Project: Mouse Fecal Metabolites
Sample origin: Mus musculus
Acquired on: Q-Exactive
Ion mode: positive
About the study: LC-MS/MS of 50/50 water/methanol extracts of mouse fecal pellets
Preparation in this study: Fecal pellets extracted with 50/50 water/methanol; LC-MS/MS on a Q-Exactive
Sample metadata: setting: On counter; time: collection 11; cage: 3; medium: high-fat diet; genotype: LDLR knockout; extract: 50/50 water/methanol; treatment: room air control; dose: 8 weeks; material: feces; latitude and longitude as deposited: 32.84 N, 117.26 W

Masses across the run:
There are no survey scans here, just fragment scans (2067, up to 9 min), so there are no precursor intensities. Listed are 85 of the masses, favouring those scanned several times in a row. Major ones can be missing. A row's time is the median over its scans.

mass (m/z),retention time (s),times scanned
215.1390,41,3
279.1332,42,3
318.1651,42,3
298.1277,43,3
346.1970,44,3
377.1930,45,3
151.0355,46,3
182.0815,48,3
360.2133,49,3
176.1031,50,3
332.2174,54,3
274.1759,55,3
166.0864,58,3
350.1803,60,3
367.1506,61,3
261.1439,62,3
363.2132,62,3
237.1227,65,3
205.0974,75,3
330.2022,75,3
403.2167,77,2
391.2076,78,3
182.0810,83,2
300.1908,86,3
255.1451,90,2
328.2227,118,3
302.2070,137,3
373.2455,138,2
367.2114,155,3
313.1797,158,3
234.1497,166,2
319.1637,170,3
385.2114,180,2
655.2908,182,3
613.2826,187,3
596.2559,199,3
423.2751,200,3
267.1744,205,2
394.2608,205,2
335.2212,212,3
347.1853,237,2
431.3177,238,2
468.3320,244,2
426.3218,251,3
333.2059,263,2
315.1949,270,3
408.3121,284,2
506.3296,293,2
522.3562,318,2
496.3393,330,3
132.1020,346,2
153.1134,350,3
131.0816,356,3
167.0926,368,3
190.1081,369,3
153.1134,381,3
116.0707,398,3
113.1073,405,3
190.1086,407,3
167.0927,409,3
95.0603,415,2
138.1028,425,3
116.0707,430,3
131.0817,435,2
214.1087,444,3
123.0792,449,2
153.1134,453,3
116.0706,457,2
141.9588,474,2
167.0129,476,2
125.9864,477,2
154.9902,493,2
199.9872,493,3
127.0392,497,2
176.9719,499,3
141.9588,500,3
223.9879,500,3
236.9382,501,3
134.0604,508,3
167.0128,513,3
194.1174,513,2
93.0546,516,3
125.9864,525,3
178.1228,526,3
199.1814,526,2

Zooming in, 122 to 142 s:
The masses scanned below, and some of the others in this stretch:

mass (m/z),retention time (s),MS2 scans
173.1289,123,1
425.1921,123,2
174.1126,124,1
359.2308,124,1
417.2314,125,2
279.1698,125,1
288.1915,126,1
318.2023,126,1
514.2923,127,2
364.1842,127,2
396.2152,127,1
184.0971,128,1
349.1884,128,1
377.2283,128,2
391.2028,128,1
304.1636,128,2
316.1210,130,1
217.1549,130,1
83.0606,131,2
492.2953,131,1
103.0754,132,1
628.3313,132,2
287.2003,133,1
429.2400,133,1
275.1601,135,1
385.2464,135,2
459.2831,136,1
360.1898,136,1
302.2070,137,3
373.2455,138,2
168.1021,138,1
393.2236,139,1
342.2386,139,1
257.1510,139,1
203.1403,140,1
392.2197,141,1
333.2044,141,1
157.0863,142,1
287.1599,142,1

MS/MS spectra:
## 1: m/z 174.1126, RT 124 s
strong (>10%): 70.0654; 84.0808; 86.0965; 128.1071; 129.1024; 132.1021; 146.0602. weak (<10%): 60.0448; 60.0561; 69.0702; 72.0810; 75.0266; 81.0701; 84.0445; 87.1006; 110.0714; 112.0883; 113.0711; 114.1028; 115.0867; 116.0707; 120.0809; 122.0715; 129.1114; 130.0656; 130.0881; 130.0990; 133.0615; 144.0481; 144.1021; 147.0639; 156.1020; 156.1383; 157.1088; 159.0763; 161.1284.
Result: C8H16NO3+; most likely C8H15NO3 as [M+H]+. No structure assigned.
Structure candidates for C8H15NO3 [M+H]+, most likely first:
N-acetyl-l-leucine, CC(=O)NC(CC(C)C)C(=O)O: 23%
N-Acetyl-allo-isoleucine, CCC(C)C(NC(C)=O)C(=O)O: 12%
N-acetyl-d-norleucine, CCCCC(NC(C)=O)C(=O)O: 10%
not listed: 55%

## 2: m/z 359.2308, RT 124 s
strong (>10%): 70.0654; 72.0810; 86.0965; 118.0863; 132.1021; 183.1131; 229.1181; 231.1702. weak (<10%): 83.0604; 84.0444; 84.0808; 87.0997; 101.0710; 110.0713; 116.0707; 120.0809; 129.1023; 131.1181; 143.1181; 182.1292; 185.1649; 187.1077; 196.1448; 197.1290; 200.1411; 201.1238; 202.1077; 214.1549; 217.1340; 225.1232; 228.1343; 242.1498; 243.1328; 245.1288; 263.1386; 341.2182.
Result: [M+H]+ of C16H30N4O5; a weak lead is Ile-Gln-Val, CCC(C)C(N)C(=O)NC(CCC(N)=O)C(=O)NC(C(=O)O)C(C)C or something close to it.
Structure candidates for C16H30N4O5 [M+H]+, most likely first:
Ile-Gln-Val, CCC(C)C(N)C(=O)NC(CCC(N)=O)C(=O)NC(C(=O)O)C(C)C: 38%
Leu-Gln-Val, CC(C)CC(N)C(=O)NC(CCC(N)=O)C(=O)NC(C(=O)O)C(C)C: 11%
not listed: 51%

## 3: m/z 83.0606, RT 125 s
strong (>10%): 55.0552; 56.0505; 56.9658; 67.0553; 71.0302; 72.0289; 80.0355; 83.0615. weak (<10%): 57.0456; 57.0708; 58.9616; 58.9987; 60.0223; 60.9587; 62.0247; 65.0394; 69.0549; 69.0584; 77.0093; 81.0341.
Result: Losses from the precursor: HCN to 56.0505. Composition C4H7N2+; not identified further. A better scan would help confirm this.

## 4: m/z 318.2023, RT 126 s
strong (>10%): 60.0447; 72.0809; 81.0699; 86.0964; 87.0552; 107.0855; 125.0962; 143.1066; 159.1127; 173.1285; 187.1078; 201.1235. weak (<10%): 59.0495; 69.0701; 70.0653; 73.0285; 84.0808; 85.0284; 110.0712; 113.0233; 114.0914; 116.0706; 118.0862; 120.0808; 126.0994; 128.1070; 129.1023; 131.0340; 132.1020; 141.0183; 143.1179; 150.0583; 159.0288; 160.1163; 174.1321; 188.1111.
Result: C14H28N3O5+; most likely C14H27N3O5 as [M+H]+. No structure assigned.
Structure candidates for C14H27N3O5 [M+H]+, most likely first:
Ser-Val-Ile, CCC(C)C(NC(=O)C(NC(=O)C(N)CO)C(C)C)C(=O)O: 20%
Ser-Val-Leu, CC(C)CC(NC(=O)C(NC(=O)C(N)CO)C(C)C)C(=O)O: 15%
Ser-Leu-Val, CC(C)CC(NC(=O)C(N)CO)C(=O)NC(C(=O)O)C(C)C: 7%
not listed: 58%

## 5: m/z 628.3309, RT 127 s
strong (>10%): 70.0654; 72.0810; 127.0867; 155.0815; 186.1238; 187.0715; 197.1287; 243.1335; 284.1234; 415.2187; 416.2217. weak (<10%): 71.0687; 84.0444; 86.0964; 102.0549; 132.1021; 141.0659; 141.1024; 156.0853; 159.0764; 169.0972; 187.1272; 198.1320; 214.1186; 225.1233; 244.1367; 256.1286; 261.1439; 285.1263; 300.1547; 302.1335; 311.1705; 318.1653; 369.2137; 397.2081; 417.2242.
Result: C27H46N7O10+; most likely C27H45N7O10 as [M+H]+. No structure assigned. Likely class: Carboxylic acids and derivatives.

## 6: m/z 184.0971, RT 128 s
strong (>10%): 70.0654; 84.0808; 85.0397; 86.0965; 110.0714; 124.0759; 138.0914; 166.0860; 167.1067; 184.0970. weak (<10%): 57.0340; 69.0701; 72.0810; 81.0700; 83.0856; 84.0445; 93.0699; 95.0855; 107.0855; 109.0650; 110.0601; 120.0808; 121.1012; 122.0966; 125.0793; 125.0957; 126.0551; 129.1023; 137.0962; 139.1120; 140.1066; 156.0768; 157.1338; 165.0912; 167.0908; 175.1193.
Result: Composition C9H14NO3+; not identified further.

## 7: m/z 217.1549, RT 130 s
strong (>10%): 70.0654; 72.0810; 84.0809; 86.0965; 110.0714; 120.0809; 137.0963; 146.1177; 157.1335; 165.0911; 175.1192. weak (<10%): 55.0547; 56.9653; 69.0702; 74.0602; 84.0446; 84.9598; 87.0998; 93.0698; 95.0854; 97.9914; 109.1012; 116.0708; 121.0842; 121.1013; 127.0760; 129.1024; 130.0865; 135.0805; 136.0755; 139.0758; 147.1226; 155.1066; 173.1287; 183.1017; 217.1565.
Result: C10H21N2O3+; most likely C10H20N2O3 as [M+H]+. No structure assigned.

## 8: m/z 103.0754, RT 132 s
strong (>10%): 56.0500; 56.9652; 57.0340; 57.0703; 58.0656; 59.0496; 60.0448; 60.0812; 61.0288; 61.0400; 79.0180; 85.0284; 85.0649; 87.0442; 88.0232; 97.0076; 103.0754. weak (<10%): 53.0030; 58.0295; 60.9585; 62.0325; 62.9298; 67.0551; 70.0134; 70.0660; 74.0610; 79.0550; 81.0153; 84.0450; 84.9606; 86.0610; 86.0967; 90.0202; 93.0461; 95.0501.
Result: Losses from the precursor: H2O to 85.0649, C3H6 to 61.0288, CH2O2 to 57.0703, C2H6O to 57.0340. C5H11O2+; most likely C5H10O2 as [M+H]+. No structure assigned.

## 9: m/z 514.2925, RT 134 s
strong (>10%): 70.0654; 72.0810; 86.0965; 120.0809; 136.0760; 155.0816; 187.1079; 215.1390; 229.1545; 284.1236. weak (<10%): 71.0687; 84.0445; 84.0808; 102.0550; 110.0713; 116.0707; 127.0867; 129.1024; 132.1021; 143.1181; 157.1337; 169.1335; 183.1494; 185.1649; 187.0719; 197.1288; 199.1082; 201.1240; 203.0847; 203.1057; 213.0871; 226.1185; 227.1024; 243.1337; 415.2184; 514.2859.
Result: Fragments with one fitting formula: 120.0809 C8H10N+, 116.0707 C5H10NO2+, 86.0965 C5H12N+, 72.0810 C4H10N+, 70.0654 C4H8N+.

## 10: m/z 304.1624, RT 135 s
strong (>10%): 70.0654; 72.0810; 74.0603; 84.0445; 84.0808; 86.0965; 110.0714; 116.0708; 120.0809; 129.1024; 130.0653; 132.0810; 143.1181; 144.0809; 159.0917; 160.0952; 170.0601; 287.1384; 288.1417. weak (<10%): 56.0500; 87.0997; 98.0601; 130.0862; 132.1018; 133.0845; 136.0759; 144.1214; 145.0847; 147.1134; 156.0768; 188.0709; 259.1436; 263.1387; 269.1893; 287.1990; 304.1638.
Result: Fragments with one fitting formula: 132.0810 C9H10N+, 86.0965 C5H12N+, 74.0603 C3H8NO+, 72.0810 C4H10N+, 70.0654 C4H8N+. Tentative formulas, best first: C14H23N3NaO3+, score 0.21.

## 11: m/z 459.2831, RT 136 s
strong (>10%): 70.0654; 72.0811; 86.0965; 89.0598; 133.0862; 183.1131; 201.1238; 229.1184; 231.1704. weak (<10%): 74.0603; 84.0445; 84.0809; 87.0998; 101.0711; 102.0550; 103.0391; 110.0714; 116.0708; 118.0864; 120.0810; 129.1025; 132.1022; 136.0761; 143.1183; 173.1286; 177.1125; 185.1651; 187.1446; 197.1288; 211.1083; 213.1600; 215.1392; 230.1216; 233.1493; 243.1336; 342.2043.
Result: Composition C21H39N4O7+; not identified further.

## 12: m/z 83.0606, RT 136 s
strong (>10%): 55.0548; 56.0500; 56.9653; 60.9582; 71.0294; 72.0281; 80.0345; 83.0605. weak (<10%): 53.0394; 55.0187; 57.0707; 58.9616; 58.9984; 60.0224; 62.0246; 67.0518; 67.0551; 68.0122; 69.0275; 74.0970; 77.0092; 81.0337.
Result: Losses from the precursor: HCN to 56.0500. Composition C4H7N2+; not identified further. A better scan would help confirm this.

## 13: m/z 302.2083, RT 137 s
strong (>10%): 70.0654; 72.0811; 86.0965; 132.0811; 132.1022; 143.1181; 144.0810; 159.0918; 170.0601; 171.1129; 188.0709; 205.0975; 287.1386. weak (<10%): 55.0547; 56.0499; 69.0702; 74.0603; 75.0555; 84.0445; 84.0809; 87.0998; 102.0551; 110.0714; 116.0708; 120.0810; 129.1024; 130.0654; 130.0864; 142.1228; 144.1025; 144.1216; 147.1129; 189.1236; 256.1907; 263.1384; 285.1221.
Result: C14H28N3O4+; most likely C14H27N3O4 as [M+H]+. No structure assigned. A better scan would help confirm this.

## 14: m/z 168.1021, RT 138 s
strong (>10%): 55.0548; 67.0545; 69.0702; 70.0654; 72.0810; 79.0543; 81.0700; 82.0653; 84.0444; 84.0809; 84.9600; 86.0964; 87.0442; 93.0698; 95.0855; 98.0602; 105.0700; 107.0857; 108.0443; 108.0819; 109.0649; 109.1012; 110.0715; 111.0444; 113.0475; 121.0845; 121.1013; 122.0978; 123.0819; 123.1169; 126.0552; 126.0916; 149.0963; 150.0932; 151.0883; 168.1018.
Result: Composition C9H14NO2+; not identified further.

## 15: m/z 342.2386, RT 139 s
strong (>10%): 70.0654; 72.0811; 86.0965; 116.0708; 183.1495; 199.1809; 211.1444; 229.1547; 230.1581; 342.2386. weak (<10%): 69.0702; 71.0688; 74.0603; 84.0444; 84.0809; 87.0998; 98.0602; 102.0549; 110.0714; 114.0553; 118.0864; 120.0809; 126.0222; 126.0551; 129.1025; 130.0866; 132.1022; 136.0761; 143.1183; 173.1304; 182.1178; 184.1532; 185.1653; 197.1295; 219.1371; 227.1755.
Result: C17H32N3O4+; most likely C17H31N3O4 as [M+H]+. No structure assigned.
Structure candidates for C17H31N3O4 [M+H]+, most likely first:
diprotin A, CCC(C)C(N)C(=O)N1CCCC1C(=O)NC(C(=O)O)C(C)CC: 13%
Ile-Leu-Pro, CCC(C)C(N)C(=O)NC(CC(C)C)C(=O)N1CCCC1C(=O)O: 5%
Ile-Ile-Pro, CCC(C)C(N)C(=O)NC(C(=O)N1CCCC1C(=O)O)C(C)CC: 4%
not listed: 78%

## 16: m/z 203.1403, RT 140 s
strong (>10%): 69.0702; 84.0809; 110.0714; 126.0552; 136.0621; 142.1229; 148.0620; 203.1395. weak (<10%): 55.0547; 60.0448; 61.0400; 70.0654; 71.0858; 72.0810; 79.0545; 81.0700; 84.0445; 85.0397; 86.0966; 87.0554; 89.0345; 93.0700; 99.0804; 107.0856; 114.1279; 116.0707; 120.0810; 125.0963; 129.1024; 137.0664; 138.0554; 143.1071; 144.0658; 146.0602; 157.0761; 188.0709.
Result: Tentative composition C9H19N2O3+. This ion alone may not settle the call.

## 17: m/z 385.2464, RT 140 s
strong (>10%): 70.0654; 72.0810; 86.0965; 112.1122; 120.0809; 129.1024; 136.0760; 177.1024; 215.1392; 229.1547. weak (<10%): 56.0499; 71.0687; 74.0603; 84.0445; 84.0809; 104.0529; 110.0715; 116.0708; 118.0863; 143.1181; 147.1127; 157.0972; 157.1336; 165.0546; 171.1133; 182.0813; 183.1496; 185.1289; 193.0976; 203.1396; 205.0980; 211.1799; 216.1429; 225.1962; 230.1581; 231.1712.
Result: C18H33N4O5+; most likely C18H32N4O5 as [M+H]+. No structure assigned.

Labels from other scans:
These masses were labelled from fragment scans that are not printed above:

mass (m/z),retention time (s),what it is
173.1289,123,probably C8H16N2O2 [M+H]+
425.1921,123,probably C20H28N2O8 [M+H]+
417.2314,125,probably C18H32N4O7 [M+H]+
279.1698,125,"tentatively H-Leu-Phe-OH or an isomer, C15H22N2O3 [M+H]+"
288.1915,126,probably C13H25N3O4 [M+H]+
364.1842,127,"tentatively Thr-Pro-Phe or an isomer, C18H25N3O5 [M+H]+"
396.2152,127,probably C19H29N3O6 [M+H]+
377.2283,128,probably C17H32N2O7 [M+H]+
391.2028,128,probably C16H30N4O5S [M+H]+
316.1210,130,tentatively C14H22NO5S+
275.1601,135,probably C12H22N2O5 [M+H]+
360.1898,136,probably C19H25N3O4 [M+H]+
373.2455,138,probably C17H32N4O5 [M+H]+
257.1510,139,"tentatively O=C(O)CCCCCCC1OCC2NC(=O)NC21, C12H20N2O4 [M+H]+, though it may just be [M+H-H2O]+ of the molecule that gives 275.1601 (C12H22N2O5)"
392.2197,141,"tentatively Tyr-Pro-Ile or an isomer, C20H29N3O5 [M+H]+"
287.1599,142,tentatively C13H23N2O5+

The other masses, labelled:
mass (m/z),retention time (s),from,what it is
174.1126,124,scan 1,probably C8H15NO3 [M+H]+
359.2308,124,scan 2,"tentatively Ile-Gln-Val or an isomer, C16H30N4O5 [M+H]+"
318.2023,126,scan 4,probably C14H27N3O5 [M+H]+
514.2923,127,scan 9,unknown
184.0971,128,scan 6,C9H14NO3+
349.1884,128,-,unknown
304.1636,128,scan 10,unknown
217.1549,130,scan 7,probably C10H20N2O3 [M+H]+
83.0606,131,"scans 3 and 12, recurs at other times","probably C4H7N2+ (perhaps background, or a peak's tail)"
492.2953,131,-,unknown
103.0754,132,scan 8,probably C5H10O2 [M+H]+
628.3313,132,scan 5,probably C27H45N7O10 [M+H]+
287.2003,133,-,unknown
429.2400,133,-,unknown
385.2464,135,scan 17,probably C18H32N4O5 [M+H]+
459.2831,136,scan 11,C21H39N4O7+
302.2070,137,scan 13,probably C14H27N3O4 [M+H]+
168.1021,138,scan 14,C9H14NO2+
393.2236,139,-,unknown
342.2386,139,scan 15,probably C17H31N3O4 [M+H]+
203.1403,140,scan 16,tentatively C9H19N2O3+
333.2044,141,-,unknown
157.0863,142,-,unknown